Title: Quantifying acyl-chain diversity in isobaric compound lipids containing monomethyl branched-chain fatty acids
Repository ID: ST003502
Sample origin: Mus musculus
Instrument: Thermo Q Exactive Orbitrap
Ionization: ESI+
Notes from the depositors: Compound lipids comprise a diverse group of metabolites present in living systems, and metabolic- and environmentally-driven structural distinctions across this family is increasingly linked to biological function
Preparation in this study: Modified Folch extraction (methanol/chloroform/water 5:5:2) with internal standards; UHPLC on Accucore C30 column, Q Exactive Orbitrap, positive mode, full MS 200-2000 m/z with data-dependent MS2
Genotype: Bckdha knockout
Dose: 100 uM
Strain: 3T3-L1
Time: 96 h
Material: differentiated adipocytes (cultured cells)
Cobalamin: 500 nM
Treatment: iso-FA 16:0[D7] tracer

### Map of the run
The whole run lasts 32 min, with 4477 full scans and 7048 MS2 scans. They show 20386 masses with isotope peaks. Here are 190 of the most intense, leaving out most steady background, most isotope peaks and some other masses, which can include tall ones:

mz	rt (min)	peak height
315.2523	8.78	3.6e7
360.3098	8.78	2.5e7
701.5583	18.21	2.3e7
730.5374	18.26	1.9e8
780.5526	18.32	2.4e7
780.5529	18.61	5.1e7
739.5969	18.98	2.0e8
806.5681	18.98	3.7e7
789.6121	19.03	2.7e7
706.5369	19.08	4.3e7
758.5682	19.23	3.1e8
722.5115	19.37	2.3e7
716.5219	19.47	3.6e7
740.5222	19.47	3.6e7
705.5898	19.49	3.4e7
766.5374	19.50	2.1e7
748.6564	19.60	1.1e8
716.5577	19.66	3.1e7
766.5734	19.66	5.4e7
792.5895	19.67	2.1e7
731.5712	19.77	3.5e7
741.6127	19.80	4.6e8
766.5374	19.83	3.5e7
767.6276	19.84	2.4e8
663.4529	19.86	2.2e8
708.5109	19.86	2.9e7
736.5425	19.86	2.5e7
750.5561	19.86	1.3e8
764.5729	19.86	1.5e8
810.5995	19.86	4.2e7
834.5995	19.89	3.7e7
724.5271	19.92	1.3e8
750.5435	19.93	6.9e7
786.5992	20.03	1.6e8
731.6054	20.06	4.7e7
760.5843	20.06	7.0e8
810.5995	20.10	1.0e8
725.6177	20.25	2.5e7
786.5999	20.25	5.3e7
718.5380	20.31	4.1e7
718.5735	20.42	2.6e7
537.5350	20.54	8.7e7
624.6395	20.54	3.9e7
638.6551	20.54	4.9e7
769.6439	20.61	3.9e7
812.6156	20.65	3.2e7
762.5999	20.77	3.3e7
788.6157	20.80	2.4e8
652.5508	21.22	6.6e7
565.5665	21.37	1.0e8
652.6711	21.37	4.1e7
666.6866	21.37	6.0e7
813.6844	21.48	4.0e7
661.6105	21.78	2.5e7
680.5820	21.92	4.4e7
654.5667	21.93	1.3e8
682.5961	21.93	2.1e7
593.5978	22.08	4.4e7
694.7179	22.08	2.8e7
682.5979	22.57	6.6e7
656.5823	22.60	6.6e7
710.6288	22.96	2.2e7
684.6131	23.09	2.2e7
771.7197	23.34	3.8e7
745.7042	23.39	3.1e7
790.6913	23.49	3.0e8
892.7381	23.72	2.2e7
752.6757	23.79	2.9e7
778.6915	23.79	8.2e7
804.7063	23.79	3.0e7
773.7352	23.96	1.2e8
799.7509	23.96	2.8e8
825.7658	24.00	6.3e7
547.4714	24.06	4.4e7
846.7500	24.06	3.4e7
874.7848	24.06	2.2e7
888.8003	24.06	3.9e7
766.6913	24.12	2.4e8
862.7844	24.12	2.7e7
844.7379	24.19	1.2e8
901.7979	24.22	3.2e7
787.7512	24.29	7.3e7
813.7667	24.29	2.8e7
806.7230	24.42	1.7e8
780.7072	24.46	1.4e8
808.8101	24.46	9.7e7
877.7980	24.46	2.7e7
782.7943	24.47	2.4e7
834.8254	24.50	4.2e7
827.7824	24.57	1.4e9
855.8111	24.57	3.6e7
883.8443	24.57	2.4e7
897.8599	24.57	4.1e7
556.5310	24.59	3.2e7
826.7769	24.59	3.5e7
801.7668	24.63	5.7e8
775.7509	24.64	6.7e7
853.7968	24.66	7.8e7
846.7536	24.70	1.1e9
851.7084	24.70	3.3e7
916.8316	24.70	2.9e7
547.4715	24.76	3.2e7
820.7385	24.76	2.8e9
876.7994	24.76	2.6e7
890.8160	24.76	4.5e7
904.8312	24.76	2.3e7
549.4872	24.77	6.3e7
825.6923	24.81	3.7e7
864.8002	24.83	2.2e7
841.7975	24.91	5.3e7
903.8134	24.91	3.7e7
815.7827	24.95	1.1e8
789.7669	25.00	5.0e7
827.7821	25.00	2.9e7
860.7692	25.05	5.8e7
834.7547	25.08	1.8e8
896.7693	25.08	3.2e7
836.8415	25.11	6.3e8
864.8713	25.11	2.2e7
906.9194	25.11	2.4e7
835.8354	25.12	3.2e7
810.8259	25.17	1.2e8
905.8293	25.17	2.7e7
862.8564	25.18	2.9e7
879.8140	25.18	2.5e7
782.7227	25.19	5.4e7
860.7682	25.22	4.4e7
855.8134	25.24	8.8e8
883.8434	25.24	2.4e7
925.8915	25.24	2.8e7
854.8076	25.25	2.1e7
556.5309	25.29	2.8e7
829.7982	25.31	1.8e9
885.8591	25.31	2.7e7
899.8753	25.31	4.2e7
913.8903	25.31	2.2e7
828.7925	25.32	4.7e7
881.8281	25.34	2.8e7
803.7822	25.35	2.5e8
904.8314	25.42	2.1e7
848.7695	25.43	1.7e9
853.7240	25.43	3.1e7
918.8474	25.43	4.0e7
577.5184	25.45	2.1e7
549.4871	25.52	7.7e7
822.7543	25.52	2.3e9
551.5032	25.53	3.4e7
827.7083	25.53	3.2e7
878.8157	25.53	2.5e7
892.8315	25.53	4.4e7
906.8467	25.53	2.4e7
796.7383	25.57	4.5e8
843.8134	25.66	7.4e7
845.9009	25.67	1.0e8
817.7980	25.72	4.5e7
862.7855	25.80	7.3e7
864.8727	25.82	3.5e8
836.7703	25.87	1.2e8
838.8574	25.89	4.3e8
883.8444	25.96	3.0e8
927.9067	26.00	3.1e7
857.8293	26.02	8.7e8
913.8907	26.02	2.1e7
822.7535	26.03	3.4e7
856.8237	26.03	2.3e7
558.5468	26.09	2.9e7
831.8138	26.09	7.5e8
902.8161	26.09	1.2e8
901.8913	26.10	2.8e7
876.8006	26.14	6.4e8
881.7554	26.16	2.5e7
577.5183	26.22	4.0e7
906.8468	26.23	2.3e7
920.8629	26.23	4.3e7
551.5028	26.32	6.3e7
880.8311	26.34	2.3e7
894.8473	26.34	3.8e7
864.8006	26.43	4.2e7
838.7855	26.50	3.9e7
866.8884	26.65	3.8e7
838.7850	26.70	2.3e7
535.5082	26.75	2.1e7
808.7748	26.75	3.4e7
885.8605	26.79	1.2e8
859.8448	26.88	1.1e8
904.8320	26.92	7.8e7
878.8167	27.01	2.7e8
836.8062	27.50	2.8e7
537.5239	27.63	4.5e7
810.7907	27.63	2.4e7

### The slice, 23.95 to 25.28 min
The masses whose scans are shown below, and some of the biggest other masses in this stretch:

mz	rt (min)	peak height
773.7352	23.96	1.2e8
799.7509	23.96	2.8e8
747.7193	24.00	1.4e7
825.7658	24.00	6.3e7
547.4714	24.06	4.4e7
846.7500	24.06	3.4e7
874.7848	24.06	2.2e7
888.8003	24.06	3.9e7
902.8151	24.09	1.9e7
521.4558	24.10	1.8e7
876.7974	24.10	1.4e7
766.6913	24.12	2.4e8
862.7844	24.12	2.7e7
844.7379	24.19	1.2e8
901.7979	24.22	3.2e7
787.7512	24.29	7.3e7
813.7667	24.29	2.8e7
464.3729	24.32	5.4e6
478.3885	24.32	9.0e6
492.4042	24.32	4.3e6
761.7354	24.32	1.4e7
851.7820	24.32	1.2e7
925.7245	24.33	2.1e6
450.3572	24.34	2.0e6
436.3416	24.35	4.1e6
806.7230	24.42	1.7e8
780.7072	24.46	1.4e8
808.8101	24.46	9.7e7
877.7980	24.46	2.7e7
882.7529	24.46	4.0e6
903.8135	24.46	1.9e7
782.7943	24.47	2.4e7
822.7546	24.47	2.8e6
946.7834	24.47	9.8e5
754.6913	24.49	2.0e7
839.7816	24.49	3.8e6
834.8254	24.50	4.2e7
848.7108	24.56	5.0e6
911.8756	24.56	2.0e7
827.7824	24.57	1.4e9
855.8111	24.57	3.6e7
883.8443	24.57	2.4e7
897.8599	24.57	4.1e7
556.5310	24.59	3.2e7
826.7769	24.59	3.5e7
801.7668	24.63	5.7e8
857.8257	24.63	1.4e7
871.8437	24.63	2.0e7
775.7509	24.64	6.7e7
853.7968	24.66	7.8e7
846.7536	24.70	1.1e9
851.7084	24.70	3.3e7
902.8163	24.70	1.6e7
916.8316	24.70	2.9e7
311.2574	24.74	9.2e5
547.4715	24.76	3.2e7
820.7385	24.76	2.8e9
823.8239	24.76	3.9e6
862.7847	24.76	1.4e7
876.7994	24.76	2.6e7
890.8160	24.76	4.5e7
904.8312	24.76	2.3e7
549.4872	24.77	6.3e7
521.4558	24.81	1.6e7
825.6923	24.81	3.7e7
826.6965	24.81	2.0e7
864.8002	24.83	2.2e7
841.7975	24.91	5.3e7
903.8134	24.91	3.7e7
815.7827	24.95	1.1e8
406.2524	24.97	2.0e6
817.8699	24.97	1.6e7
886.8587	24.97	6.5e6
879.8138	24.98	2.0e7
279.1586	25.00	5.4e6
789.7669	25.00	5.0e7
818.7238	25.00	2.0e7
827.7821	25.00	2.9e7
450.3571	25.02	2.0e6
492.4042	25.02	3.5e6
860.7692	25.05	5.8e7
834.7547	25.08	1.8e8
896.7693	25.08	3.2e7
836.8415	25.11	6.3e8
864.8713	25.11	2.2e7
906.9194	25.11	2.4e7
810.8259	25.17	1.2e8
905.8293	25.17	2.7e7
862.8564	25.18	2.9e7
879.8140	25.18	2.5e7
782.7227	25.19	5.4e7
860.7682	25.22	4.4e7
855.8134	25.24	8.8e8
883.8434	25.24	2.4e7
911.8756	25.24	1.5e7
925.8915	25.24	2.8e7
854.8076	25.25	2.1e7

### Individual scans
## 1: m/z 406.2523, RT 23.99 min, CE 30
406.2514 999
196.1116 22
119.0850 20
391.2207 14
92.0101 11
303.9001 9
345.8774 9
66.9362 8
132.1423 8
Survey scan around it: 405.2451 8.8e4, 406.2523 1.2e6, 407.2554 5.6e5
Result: Composition C30H32N+; not identified further. This scan alone may not settle the call.

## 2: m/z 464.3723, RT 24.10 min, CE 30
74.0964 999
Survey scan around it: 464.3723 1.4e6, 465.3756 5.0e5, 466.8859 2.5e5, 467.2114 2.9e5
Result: Tentative composition C28H50NO4+.
Assigned peaks: m/z 74.0964 C4H12N+

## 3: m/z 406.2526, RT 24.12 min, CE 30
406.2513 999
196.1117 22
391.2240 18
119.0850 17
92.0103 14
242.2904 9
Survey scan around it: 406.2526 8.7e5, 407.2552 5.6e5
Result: Tentatively diAMS, CC(C)(c1ccccc1)c1ccc(Nc2ccc(C(C)(C)c3ccccc3)cc2)cc1 (C30H31N, [M+H]+).

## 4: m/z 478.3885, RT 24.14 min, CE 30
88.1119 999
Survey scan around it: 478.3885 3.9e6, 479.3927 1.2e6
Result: Composition C29H52NO4+; not identified further. Likely class: Steroids and steroid derivatives.
Assigned peaks: m/z 88.1119 C5H14N+

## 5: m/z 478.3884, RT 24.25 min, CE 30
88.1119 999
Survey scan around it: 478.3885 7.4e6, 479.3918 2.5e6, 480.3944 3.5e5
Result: Composition C29H52NO4+; not identified further. Likely class: Steroids and steroid derivatives. This scan alone may not settle the call.
Assigned peaks: m/z 88.1119 C5H14N+

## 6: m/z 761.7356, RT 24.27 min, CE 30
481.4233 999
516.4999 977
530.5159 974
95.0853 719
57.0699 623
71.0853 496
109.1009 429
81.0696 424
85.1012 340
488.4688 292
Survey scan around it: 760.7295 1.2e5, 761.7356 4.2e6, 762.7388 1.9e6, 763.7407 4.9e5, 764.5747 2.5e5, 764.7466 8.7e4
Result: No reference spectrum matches. Formula: undetermined. Fragments with one fitting formula: 109.1009 C8H13+, 95.0853 C7H11+, 85.1012 C6H13+, 81.0696 C6H9+, 71.0853 C5H11+, 57.0699 C4H9+.

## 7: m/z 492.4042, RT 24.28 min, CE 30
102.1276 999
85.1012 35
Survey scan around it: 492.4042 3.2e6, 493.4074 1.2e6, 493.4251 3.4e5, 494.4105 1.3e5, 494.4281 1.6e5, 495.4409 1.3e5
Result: Tentative composition C30H54NO4+.

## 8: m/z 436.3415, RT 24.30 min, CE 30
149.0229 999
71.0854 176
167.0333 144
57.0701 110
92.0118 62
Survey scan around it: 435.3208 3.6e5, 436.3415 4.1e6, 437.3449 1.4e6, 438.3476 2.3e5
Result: Ion C26H46NO4+, likely [M+NH4]+ of C26H42O4; structure open. Likely class: Benzene and substituted derivatives.
Candidates for C26H42O4 [M+NH4]+, with the chance of each: Dinonyl phthalate, CCCCCCCCCOC(=O)c1ccccc1C(=O)OCCCCCCCCC 0.11 | Octyl decyl phthalate, CCCCCCCCCCOC(=O)c1ccccc1C(=O)OCCCCCCCC 0.05 | 1-O-heptyl 2-O-undecyl benzene-1,2-dicarboxylate, CCCCCCCCCCCOC(=O)c1ccccc1C(=O)OCCCCCCC 0.04 | bis(2-ethylheptyl) benzene-1,2-dicarboxylate, CCCCCC(CC)COC(=O)c1ccccc1C(=O)OCC(CC)CCCCC 0.03 | other 0.77
Assigned peaks: m/z 57.0701 C4H9+ | m/z 71.0854 C5H11+ | m/z 149.0229 C8H5O3+ | m/z 167.0333 C8H7O4+

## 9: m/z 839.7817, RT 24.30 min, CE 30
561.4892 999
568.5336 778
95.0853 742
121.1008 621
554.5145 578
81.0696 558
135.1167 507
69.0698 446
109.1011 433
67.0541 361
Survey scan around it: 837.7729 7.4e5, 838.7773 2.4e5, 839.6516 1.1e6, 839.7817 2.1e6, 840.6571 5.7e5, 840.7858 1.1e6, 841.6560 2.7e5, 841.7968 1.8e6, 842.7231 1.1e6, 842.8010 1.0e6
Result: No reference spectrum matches. Formula: undetermined. Fragments with one fitting formula: 135.1167 C10H15+, 121.1008 C9H13+, 109.1011 C8H13+, 95.0853 C7H11+, 81.0696 C6H9+, 69.0698 C5H9+, 67.0541 C5H7+.

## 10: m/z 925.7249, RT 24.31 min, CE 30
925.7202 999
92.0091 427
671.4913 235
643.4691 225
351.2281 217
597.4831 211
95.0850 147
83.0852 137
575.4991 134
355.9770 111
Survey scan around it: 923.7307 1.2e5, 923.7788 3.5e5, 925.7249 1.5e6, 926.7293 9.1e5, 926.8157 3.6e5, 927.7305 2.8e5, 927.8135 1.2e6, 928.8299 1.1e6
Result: Tentative composition C59H98NaO6+. Another ion of the same compound would help confirm this.

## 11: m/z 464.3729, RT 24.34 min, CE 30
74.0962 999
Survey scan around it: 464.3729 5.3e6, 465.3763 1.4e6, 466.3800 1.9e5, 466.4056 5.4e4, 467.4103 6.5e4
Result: Tentative composition C28H50NO4+.
Assigned peaks: m/z 74.0962 C4H12N+

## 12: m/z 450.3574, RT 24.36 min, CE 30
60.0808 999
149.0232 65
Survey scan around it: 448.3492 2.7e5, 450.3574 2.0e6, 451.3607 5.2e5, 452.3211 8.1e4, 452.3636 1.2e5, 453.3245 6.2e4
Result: Composition C27H48NO4+; not identified further. This scan alone may not settle the call.
Assigned peaks: m/z 60.0808 C3H10N+ | m/z 149.0232 C8H5O3+

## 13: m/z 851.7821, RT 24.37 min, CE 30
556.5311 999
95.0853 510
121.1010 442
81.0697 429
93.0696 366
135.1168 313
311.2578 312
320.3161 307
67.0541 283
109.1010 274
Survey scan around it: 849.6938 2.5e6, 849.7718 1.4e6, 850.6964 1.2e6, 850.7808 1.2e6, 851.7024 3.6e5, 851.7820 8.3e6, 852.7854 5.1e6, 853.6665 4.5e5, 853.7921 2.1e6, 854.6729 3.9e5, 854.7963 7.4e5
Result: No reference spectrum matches. Formula: undetermined. Fragments with one fitting formula: 135.1168 C10H15+, 121.1010 C9H13+, 109.1010 C8H13+, 95.0853 C7H11+, 93.0696 C7H9+, 81.0697 C6H9+, 67.0541 C5H7+.

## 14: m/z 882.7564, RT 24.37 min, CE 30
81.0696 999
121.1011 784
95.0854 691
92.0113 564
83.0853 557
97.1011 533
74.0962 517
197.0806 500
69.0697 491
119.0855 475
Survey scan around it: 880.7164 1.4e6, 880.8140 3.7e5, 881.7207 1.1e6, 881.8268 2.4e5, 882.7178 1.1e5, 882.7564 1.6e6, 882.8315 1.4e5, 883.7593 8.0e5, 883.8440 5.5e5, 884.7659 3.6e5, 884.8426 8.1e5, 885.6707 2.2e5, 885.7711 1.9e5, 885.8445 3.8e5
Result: Composition C56H100NO6+; not identified further. Likely class: Glycerolipids. This scan alone may not settle the call.
Assigned peaks: m/z 69.0697 C5H9+ | m/z 81.0696 C6H9+ | m/z 83.0853 C6H11+ | m/z 95.0854 C7H11+ | m/z 97.1011 C7H13+ | m/z 119.0855 C9H11+ | m/z 121.1011 C9H13+ | m/z 197.0806 C10H13O4+

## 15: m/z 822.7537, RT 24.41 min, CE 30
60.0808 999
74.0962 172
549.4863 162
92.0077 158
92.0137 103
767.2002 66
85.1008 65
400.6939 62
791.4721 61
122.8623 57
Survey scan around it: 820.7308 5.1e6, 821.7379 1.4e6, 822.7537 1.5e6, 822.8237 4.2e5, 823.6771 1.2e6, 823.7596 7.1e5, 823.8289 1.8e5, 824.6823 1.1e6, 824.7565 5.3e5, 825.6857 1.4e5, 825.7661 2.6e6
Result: Composition C51H100NO6+; not identified further. Likely class: Glycerolipids. This scan alone may not settle the call.
Assigned peaks: m/z 85.1008 C6H13+ | m/z 549.4863 C35H65O4+

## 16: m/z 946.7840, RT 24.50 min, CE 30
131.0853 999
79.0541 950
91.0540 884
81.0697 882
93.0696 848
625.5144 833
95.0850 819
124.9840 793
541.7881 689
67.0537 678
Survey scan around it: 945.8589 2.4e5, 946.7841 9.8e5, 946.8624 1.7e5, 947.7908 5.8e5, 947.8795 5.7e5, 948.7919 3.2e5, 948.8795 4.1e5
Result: Tentative composition C61H104NO6+.
Assigned peaks: m/z 67.0537 C5H7+ | m/z 79.0541 C6H7+ | m/z 81.0697 C6H9+ | m/z 91.0540 C7H7+ | m/z 93.0696 C7H9+ | m/z 95.0850 C7H11+ | m/z 131.0853 C10H11+

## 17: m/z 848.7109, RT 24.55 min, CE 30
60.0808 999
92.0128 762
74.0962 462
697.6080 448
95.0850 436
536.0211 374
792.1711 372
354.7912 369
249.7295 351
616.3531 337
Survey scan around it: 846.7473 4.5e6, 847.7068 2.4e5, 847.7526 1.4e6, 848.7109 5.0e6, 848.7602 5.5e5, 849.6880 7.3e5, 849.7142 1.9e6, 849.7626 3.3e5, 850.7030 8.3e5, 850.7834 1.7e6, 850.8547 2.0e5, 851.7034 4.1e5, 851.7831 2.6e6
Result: Tentative composition C50H99KNO6+. Another ion of the same compound would help confirm this.
Assigned peaks: m/z 60.0808 C3H10N+ | m/z 74.0962 C4H12N+ | m/z 95.0850 C7H11+

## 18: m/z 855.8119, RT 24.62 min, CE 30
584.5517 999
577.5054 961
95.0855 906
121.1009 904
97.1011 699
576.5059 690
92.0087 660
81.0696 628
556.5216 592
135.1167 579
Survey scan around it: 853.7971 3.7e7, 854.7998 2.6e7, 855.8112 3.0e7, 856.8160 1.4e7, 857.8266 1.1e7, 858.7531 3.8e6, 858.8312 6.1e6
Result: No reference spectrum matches. Formula: undetermined. Fragments with one fitting formula: 135.1167 C10H15+, 121.1009 C9H13+, 97.1011 C7H13+, 95.0855 C7H11+, 81.0696 C6H9+.

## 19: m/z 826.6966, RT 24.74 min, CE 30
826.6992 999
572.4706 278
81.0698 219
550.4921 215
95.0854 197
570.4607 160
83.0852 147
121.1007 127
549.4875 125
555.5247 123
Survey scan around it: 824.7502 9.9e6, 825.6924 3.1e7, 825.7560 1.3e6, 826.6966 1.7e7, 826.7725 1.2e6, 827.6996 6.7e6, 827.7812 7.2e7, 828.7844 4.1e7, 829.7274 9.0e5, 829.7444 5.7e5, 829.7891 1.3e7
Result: Composition C51H94NaO6+; not identified further. Likely class: Glycerolipids. The selected precursor is its M+1 isotope peak.

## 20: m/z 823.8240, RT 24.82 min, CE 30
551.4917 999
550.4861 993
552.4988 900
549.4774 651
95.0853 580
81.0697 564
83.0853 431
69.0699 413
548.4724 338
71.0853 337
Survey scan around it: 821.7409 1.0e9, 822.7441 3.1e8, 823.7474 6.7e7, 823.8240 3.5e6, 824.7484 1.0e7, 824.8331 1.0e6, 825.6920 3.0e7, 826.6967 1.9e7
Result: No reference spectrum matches. Formula: undetermined. Fragments with one fitting formula: 95.0853 C7H11+, 83.0853 C6H11+, 81.0697 C6H9+, 71.0853 C5H11+, 69.0699 C5H9+. The spectrum may be mixed.

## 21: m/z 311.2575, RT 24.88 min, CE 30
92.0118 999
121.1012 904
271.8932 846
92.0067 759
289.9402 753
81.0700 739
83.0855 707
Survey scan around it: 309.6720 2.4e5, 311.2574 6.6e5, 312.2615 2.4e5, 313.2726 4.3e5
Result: Tentative composition C19H35O3+. Some main peaks are unassigned, so the spectrum may be mixed.

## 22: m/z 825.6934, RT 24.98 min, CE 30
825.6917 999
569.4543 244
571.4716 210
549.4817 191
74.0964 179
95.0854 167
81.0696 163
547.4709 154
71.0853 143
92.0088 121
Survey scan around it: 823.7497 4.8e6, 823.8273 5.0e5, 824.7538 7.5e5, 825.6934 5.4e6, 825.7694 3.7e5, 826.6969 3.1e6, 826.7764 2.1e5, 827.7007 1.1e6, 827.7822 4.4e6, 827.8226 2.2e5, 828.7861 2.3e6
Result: Ion C51H94NaO6+, likely [M+Na]+ of C51H94O6; structure open. Likely class: Glycerolipids.
Assigned peaks: m/z 71.0853 C5H11+ | m/z 81.0696 C6H9+ | m/z 95.0854 C7H11+ | m/z 547.4709 C35H63O4+ | m/z 569.4543 C35H62NaO4+ | m/z 571.4716 C37H63O4+ | m/z 825.6917 C51H94NaO6+ (precursor)

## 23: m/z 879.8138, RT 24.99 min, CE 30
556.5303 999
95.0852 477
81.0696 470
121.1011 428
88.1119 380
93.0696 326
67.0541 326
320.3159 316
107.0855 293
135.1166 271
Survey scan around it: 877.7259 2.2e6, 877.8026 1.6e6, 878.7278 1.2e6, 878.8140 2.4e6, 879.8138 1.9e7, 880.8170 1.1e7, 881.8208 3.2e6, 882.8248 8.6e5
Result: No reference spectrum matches. Formula: undetermined. Fragments with one fitting formula: 135.1166 C10H15+, 121.1011 C9H13+, 107.0855 C8H11+, 95.0852 C7H11+, 93.0696 C7H9+, 88.1119 C5H14N+, 81.0696 C6H9+, 67.0541 C5H7+.

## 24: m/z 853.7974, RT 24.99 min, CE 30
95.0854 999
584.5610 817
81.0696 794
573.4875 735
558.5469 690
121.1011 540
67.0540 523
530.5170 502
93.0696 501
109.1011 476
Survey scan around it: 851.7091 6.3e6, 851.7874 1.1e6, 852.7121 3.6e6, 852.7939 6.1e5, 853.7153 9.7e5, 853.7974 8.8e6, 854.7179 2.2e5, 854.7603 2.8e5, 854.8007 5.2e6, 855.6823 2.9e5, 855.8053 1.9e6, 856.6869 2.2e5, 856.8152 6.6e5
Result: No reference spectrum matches. Formula: undetermined. Fragments with one fitting formula: 121.1011 C9H13+, 109.1011 C8H13+, 95.0854 C7H11+, 93.0696 C7H9+, 81.0696 C6H9+, 67.0540 C5H7+.

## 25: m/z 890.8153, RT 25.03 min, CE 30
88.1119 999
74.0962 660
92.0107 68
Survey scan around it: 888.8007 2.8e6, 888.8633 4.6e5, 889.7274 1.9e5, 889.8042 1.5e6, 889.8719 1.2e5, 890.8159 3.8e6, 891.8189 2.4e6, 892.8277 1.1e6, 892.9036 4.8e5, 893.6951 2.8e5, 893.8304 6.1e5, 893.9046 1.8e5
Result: Tentative composition C56H108NO6+.

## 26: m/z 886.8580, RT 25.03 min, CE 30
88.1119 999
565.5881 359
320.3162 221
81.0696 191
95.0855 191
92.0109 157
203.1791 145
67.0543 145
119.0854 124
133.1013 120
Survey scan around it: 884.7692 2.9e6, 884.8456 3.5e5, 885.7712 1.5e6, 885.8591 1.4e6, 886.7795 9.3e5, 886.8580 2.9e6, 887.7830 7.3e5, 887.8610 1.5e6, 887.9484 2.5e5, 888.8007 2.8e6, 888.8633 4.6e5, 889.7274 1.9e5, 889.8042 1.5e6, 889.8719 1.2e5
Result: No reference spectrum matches. Formula: undetermined. Fragments with one fitting formula: 133.1013 C10H13+, 119.0854 C9H11+, 95.0855 C7H11+, 88.1119 C5H14N+, 81.0696 C6H9+, 67.0543 C5H7+.

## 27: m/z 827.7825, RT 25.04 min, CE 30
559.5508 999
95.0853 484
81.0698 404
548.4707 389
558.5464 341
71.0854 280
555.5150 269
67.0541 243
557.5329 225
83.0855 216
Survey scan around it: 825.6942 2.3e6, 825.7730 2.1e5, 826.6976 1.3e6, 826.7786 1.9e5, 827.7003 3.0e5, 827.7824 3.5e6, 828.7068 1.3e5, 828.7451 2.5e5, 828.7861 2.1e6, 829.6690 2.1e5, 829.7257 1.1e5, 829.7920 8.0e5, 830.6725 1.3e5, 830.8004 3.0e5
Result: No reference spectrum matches. Formula: undetermined. Fragments with one fitting formula: 95.0853 C7H11+, 83.0855 C6H11+, 81.0698 C6H9+, 71.0854 C5H11+, 67.0541 C5H7+.

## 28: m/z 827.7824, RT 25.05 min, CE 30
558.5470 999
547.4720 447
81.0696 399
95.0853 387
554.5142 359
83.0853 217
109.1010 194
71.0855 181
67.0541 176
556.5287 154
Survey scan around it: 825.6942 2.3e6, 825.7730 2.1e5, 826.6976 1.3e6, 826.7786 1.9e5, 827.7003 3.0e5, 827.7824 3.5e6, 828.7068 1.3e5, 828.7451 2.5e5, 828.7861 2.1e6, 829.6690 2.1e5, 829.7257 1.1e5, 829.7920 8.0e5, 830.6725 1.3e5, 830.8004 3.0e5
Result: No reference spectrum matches. Formula: undetermined. Fragments with one fitting formula: 109.1010 C8H13+, 95.0853 C7H11+, 83.0853 C6H11+, 81.0696 C6H9+, 71.0855 C5H11+, 67.0541 C5H7+.

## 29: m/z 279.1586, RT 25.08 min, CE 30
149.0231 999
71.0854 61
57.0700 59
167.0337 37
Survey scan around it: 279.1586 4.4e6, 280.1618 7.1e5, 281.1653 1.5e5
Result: Tentatively MEHP, CCCCC(CC)COC(=O)c1ccccc1C(=O)O (C16H22O4, [M+H]+). Likely class: Benzene and substituted derivatives.
Candidates for C16H22O4 [M+H]+, with the chance of each: MEHP, CCCCC(CC)COC(=O)c1ccccc1C(=O)O 0.66 | Octyl hydrogen phthalate, CCCCCCCCOC(=O)c1ccccc1C(=O)O 0.04 | other 0.30
Assigned peaks: m/z 57.0700 C4H9+ | m/z 71.0854 C5H11+ | m/z 149.0231 C8H5O3+

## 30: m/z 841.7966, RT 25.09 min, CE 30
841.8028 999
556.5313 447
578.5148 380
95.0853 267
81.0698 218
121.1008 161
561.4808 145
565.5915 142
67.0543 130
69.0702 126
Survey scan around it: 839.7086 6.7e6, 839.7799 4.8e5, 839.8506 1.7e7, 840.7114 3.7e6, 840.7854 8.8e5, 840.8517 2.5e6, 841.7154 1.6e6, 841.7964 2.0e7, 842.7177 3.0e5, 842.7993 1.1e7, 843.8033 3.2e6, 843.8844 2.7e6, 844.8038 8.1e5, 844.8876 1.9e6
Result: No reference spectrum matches. Formula: undetermined. Fragments with one fitting formula: 121.1008 C9H13+, 95.0853 C7H11+, 81.0698 C6H9+, 69.0702 C5H9+, 67.0543 C5H7+.

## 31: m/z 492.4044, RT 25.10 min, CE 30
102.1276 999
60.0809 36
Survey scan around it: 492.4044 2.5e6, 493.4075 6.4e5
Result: Tentative composition C30H54NO4+.

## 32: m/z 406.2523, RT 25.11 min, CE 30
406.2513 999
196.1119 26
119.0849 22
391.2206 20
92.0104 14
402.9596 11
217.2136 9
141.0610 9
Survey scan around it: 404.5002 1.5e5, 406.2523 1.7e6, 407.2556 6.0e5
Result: Composition C30H32N+; not identified further. This scan alone may not settle the call.

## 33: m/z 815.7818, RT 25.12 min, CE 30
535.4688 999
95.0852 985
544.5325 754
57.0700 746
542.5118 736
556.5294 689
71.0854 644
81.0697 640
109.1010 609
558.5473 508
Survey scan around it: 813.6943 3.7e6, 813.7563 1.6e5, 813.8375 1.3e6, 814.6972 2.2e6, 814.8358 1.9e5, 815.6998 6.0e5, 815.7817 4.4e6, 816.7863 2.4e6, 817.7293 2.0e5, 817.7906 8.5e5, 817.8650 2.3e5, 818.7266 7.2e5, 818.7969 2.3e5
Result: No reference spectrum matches. Formula: undetermined. Fragments with one fitting formula: 109.1010 C8H13+, 95.0852 C7H11+, 81.0697 C6H9+, 71.0854 C5H11+, 57.0700 C4H9+.

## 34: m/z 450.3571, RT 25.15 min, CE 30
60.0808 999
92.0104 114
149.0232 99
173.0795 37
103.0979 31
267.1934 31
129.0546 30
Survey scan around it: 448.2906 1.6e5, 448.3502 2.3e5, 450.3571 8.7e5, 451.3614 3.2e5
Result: Composition C27H48NO4+; not identified further. This scan alone may not settle the call.
Assigned peaks: m/z 60.0808 C3H10N+ | m/z 149.0232 C8H5O3+

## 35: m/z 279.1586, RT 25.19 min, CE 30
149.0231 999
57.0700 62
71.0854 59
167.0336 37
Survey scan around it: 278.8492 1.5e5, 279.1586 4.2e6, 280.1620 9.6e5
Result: Tentatively MEHP, CCCCC(CC)COC(=O)c1ccccc1C(=O)O (C16H22O4, [M+H]+). Likely class: Benzene and substituted derivatives.
Candidates for C16H22O4 [M+H]+, with the chance of each: MEHP, CCCCC(CC)COC(=O)c1ccccc1C(=O)O 0.66 | Octyl hydrogen phthalate, CCCCCCCCOC(=O)c1ccccc1C(=O)O 0.04 | other 0.30
Assigned peaks: m/z 57.0700 C4H9+ | m/z 71.0854 C5H11+ | m/z 149.0231 C8H5O3+

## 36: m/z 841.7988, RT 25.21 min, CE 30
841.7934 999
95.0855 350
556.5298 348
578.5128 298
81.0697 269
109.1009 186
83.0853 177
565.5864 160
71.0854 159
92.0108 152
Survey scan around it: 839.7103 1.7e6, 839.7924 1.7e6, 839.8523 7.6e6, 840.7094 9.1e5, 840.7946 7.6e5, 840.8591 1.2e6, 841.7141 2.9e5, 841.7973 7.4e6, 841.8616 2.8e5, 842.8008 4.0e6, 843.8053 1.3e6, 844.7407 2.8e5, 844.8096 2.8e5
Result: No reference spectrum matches. Formula: undetermined. Fragments with one fitting formula: 109.1009 C8H13+, 95.0855 C7H11+, 83.0853 C6H11+, 81.0697 C6H9+, 71.0854 C5H11+.

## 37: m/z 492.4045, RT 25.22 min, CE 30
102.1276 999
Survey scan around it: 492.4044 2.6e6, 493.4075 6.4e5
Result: Tentative composition C30H54NO4+.

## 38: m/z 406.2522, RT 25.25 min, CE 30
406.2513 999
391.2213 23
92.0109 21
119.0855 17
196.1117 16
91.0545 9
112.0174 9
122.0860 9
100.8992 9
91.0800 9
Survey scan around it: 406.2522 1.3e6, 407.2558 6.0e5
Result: Tentatively diAMS, CC(C)(c1ccccc1)c1ccc(Nc2ccc(C(C)(C)c3ccccc3)cc2)cc1 (C30H31N, [M+H]+).

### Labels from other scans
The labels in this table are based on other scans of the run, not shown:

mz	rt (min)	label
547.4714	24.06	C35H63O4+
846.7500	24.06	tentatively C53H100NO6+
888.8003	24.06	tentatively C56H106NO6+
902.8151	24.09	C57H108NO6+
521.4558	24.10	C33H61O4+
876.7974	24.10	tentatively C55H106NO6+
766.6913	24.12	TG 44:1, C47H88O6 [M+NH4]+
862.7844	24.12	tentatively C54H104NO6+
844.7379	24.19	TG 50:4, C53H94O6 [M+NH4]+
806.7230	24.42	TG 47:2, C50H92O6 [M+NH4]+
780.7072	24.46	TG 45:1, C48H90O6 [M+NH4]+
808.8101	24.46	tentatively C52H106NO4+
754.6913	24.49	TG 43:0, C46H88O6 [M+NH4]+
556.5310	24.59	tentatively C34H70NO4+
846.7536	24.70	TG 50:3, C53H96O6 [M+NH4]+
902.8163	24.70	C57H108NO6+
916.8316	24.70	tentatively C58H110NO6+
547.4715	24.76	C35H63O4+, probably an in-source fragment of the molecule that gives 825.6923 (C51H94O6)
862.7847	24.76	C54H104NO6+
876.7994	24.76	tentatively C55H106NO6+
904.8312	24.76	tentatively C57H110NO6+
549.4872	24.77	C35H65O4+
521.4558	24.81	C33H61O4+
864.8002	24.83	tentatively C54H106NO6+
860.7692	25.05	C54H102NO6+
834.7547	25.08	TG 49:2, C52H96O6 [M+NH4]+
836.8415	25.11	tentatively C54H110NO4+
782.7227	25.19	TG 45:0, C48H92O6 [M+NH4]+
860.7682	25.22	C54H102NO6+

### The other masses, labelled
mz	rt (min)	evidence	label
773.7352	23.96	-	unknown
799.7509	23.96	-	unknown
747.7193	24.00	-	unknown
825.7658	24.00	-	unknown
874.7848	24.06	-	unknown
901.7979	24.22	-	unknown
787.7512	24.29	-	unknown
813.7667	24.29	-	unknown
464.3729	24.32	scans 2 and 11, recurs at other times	tentatively C28H50NO4+ (perhaps background, or a peak's tail)
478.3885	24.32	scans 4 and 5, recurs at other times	C29H52NO4+ (perhaps background, or a peak's tail)
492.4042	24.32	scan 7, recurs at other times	tentatively C30H54NO4+ (perhaps background, or a peak's tail)
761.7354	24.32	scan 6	unknown
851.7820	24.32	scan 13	unknown
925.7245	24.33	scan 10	tentatively C59H98NaO6+
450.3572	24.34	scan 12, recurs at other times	probably C27H48NO4+ (perhaps background, or a peak's tail)
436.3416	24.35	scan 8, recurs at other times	probably C26H42O4 [M+NH4]+ (perhaps background, or a peak's tail)
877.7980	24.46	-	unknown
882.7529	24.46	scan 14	probably C56H100NO6+
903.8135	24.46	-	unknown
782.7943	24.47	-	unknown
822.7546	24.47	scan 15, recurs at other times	probably C51H100NO6+ (perhaps background, or a peak's tail)
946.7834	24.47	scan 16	tentatively C61H104NO6+
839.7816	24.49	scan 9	unknown
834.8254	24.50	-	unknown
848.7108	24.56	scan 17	tentatively C50H99KNO6+
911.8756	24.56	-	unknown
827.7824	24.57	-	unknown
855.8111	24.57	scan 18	unknown
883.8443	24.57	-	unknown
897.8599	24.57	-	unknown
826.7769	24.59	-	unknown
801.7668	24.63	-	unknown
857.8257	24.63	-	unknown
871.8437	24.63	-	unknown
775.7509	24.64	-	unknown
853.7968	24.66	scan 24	unknown
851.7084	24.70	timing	probably [M+Na]+ of the molecule that gives 846.7536 (TG 50:3)
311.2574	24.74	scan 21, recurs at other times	tentatively C19H35O3+ (the spectrum may be mixed) (perhaps background, or a peak's tail)
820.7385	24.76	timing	probably [M+NH4]+ of the molecule that gives 825.6923 (C51H94O6)
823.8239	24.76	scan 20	unknown
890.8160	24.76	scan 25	tentatively C56H108NO6+
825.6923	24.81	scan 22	probably C51H94O6 [M+Na]+
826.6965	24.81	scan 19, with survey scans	probably an isotope peak of 825.6923
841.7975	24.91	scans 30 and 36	unknown
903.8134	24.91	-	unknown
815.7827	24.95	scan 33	unknown
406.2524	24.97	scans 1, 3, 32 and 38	tentatively diAMS, C30H31N [M+H]+, usually a lab contaminant
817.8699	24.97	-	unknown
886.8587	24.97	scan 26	unknown
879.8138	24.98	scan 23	unknown
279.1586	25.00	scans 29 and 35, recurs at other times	tentatively MEHP, C16H22O4 [M+H]+, usually a lab contaminant (perhaps background, or a peak's tail)
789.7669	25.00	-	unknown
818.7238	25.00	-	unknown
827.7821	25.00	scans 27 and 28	unknown
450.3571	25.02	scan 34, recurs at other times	probably C27H48NO4+ (perhaps background, or a peak's tail)
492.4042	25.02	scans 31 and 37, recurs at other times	tentatively C30H54NO4+ (perhaps background, or a peak's tail)
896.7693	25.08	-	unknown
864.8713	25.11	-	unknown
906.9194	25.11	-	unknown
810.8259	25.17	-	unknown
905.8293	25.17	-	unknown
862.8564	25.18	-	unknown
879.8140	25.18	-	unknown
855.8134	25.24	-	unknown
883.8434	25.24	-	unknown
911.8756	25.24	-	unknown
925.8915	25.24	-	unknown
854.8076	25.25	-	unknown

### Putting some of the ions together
- At 24.70 min, 2 masses probably come from one molecule, TG 50:3 (C53H96O6): 846.7536 [M+NH4]+ and 851.7084 [M+Na]+.
- At 24.81 min, 3 masses probably come from one molecule, C51H94O6: 825.6923 [M+Na]+, 820.7385 [M+NH4]+ and 547.4715 fragment.